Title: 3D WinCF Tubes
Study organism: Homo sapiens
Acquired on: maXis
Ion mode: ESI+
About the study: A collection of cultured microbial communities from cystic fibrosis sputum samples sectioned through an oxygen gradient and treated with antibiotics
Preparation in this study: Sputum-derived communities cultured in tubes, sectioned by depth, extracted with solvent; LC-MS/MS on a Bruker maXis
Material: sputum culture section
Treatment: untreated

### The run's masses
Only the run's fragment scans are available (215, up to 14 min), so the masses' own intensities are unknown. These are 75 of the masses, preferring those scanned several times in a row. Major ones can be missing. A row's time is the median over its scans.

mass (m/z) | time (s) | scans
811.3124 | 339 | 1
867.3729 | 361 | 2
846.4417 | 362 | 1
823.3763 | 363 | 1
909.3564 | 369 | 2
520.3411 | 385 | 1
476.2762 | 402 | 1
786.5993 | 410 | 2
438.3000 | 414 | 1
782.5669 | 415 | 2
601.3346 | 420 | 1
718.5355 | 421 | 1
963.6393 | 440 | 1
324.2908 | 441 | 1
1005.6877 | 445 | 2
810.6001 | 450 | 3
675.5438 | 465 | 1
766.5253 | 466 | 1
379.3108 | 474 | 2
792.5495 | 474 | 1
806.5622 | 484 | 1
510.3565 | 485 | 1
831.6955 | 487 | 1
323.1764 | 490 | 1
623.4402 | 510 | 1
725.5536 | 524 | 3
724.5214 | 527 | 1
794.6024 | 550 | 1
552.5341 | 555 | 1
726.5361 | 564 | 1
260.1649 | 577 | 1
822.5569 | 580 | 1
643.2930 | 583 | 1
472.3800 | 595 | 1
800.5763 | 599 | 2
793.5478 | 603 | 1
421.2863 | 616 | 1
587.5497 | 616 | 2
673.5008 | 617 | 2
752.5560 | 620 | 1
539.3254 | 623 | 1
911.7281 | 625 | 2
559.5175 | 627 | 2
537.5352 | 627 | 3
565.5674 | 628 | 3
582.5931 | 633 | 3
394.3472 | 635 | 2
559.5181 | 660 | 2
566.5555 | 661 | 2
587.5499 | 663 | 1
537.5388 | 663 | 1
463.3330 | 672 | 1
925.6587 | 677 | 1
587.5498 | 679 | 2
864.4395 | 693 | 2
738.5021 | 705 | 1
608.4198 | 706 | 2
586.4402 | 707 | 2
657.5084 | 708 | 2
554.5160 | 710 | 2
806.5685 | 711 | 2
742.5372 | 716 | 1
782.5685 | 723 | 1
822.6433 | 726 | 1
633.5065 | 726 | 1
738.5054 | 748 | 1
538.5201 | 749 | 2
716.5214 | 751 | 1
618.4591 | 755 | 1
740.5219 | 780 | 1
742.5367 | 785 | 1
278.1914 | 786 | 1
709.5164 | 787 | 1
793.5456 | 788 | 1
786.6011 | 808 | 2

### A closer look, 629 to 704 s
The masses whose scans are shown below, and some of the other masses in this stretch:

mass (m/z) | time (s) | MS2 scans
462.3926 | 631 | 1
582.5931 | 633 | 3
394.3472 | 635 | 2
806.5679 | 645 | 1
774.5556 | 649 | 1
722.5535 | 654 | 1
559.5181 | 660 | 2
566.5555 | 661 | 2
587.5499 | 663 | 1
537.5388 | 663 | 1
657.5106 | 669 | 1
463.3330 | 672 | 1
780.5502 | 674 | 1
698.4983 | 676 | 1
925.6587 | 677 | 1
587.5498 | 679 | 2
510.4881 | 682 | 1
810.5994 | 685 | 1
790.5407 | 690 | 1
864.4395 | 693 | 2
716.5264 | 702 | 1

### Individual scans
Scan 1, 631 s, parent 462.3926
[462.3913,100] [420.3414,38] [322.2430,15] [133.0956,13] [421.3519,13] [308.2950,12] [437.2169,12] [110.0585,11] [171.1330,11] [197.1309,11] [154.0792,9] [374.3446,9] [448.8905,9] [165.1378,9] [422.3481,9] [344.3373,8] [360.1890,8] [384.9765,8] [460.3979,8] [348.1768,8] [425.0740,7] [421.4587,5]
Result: Composition C27H53NNaO3+; not identified further. This ion alone may not settle the call.

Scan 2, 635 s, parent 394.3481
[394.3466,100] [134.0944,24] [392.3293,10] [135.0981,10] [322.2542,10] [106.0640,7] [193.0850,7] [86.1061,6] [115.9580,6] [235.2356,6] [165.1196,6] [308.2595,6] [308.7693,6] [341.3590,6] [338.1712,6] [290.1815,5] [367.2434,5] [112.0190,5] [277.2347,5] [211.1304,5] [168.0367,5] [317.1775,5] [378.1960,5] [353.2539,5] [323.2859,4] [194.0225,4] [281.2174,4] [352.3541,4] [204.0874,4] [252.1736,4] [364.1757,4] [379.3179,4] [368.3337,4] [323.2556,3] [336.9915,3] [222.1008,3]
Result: Composition C28H44N+; not identified further. A better scan would help confirm this.

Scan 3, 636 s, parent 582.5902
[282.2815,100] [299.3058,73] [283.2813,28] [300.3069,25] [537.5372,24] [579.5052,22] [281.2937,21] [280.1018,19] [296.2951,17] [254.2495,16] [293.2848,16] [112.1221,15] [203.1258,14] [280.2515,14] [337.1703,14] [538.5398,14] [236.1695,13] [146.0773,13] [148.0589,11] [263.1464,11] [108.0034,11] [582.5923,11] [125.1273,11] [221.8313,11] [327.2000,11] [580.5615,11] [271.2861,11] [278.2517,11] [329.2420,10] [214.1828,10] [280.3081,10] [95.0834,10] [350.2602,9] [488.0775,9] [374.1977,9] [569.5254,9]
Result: Composition C36H76N3O2+; not identified further. This ion alone may not settle the call.

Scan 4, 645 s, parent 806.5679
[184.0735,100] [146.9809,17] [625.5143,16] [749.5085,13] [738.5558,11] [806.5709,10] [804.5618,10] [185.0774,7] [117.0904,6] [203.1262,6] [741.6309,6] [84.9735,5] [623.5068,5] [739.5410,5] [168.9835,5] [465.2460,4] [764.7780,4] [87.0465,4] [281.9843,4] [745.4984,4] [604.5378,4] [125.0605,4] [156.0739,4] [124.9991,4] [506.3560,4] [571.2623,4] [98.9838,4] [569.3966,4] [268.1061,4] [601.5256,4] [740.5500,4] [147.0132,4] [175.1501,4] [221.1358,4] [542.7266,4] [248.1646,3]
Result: Fragments: 749.5085 C43H74O8P+, 623.5068 C41H67O4+, 203.1262 C10H19O4+, 125.0605 C7H9O2+, 117.0904 C6H13O2+. C46H81NO8P+; most likely C46H80NO8P as [M+H]+. No structure assigned. Likely class: Glycerophospholipids.

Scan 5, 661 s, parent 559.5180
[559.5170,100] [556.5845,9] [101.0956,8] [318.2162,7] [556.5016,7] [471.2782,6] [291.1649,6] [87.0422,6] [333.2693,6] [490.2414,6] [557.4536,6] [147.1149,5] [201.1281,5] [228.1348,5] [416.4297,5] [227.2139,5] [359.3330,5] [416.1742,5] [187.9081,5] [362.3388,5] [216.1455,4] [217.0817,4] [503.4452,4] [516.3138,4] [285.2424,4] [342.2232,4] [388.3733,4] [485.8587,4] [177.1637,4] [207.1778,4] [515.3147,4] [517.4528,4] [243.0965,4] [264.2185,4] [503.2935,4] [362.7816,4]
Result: Ion formula probably C34H68N2NaO2+. This ion alone may not settle the call.

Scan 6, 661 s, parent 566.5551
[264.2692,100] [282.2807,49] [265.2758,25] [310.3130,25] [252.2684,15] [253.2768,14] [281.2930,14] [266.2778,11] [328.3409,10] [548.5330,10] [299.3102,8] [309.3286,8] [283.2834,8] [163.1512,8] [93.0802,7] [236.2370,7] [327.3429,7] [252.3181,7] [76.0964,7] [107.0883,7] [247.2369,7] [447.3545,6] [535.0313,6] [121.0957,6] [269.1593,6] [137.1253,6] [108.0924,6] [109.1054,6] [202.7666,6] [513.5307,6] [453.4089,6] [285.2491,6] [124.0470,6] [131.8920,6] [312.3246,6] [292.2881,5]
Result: A weak lead: Cer 36:1;O2, C36H71NO3, [M+H]+. A better scan would help confirm this.

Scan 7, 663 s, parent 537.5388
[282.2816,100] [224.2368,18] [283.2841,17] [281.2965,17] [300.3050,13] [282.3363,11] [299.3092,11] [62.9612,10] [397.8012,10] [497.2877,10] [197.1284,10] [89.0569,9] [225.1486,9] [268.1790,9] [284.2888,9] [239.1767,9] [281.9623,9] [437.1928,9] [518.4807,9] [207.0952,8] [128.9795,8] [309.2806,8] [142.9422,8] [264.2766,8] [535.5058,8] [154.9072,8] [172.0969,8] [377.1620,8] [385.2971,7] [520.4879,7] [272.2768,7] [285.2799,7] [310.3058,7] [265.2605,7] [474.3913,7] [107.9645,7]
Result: Ion formula probably C34H69N2O2+. A better scan would help confirm this.

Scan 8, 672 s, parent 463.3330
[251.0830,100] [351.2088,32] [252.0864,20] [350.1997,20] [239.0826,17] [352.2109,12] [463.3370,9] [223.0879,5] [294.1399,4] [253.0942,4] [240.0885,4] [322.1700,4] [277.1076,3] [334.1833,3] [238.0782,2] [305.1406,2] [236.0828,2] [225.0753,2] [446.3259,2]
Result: Tentatively 1,4-bis(octylamino)anthracene-9,10-dione, CCCCCCCCNc1ccc(NCCCCCCCC)c2c1C(=O)c1ccccc1C2=O or a related isomer (C30H42N2O2, [M+H]+). Likely class: Anthracenes.
Ranked candidates for C30H42N2O2 [M+H]+: 1,4-bis(octylamino)anthracene-9,10-dione, CCCCCCCCNc1ccc(NCCCCCCCC)c2c1C(=O)c1ccccc1C2=O (26%); 1,4-bis(2-ethylhexylamino)anthracene-9,10-dione, CCCCC(CC)CNc1ccc(NCC(CC)CCCC)c2c1C(=O)c1ccccc1C2=O (26%); not listed (48%)

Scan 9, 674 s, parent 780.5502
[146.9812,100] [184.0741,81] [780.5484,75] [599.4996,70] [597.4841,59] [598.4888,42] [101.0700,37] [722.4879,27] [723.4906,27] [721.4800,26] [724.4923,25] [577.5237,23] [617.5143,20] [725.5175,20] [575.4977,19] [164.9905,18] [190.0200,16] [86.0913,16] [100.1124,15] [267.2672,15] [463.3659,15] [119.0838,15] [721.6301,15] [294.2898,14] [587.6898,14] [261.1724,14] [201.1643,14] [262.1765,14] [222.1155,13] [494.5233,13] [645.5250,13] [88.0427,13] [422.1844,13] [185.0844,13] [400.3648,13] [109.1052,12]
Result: Assigned product ions: 724.4923 C40H71NO8P+, 723.4906 C41H72O8P+, 721.4800 C41H70O8P+, 599.4996 C39H67O4+, 598.4888 C35H69NO4P+, 100.1124 C6H14N+. Ion formula probably C44H79NO8P+.

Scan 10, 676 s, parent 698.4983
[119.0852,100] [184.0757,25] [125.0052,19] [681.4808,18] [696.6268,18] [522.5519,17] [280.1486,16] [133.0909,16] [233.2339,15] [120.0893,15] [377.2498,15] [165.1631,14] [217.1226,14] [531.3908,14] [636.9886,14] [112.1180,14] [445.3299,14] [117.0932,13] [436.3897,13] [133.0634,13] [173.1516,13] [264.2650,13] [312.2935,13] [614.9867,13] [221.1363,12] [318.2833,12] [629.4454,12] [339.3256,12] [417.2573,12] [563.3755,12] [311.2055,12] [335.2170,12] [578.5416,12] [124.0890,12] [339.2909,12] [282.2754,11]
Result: Fragments with one fitting formula: 165.1631 C12H21+, 119.0852 C9H11+.

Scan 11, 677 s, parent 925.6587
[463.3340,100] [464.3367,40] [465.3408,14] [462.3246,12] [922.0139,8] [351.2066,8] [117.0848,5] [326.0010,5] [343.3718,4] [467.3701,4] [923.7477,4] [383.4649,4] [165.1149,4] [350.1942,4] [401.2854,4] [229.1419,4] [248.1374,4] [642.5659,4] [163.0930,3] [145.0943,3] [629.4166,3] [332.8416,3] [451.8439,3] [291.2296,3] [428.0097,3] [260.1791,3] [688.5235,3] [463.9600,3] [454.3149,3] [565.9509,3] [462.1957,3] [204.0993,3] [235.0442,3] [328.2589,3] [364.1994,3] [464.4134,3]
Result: Appears at about the same time as scan 8, and the two masses fit one molecule, C30H42N2O2, as [M+H]+ there and [2M+H]+ here. So this ion is probably C60H85N4O4+.

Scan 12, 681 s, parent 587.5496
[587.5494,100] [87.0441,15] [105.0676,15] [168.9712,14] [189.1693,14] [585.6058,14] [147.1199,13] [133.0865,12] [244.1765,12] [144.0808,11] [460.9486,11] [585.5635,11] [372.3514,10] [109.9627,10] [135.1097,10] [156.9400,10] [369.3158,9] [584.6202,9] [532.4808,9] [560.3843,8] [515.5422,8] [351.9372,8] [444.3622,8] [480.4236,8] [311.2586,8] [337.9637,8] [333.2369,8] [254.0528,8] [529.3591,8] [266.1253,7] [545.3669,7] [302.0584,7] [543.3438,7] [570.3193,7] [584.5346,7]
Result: Ion formula probably C36H72N2NaO2+. This ion alone may not settle the call.

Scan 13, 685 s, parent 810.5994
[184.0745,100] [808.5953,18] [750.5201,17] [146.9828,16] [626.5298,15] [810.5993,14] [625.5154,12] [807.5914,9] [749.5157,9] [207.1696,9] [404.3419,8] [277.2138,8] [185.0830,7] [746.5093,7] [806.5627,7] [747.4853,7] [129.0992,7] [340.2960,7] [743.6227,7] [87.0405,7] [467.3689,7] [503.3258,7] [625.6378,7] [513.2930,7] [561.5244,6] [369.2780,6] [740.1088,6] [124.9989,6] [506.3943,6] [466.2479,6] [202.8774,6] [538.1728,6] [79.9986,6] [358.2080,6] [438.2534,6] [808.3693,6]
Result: Assigned product ions: 467.3689 C28H51O5+, 277.2138 C18H29O2+, 146.9828 C4H4O4P+. Probably PC 38:4, C46H84NO8P, as [M+H]+.

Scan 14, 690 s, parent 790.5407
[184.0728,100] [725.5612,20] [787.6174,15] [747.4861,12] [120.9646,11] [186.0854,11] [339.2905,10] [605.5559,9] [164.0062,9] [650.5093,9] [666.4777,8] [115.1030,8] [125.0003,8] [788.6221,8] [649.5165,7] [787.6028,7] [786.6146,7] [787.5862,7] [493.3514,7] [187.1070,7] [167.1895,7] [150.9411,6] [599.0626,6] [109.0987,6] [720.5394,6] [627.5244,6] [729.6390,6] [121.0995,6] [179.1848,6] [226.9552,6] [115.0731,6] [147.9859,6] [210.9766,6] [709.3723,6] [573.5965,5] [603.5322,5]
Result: Assigned ions: 666.4777 C38H69NO6P+, 150.9411 C2O6P+, 125.0003 C2H6O4P+. Ion formula probably C45H77NO8P+. Likely class: Glycerophospholipids.

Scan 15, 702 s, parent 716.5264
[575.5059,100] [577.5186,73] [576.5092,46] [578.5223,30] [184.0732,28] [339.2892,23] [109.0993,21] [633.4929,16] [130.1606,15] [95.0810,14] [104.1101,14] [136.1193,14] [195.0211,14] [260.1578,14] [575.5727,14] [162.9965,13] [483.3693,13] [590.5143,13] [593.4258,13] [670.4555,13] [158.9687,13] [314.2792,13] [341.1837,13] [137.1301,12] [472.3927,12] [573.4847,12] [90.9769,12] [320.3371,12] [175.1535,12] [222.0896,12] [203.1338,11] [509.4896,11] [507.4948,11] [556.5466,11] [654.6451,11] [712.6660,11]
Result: Fragments: 590.5143 C37H68NO4+, 577.5186 C37H69O4+, 575.5059 C37H67O4+, 339.2892 C21H39O3+. Ion formula probably C39H75NO8P+. Likely class: Glycerophospholipids.

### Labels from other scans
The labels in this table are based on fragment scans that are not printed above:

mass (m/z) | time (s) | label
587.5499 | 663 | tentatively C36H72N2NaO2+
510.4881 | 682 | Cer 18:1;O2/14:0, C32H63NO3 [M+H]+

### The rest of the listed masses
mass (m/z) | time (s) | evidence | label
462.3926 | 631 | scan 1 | probably C27H53NNaO3+
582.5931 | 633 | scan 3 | probably C36H76N3O2+
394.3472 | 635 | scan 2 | probably C28H44N+
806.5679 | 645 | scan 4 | probably C46H80NO8P [M+H]+
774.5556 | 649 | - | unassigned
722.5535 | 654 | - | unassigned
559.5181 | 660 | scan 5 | tentatively C34H68N2NaO2+
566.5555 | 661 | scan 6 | tentatively Cer 36:1;O2, C36H71NO3 [M+H]+
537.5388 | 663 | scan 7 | tentatively C34H69N2O2+
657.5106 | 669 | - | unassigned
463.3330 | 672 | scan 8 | tentatively 1,4-bis(octylamino)anthracene-9,10-dione or an isomer, C30H42N2O2 [M+H]+, usually a lab contaminant
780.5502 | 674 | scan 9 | tentatively C44H79NO8P+
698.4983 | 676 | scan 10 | unassigned
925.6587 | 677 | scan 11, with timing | probably [2M+H]+ of the molecule that gives 463.3330 (tentatively 1,4-bis(octylamino)anthracene-9,10-dione or an isomer), usually a lab contaminant
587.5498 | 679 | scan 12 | tentatively C36H72N2NaO2+
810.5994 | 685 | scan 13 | likely PC 38:4, C46H84NO8P [M+H]+
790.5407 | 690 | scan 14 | tentatively C45H77NO8P+
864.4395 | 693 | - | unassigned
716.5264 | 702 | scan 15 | tentatively C39H75NO8P+

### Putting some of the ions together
- At 672 s, 2 masses probably come from one molecule, tentatively 1,4-bis(octylamino)anthracene-9,10-dione or an isomer (C30H42N2O2), usually a lab contaminant: 463.3330 [M+H]+ and 925.6587 [2M+H]+.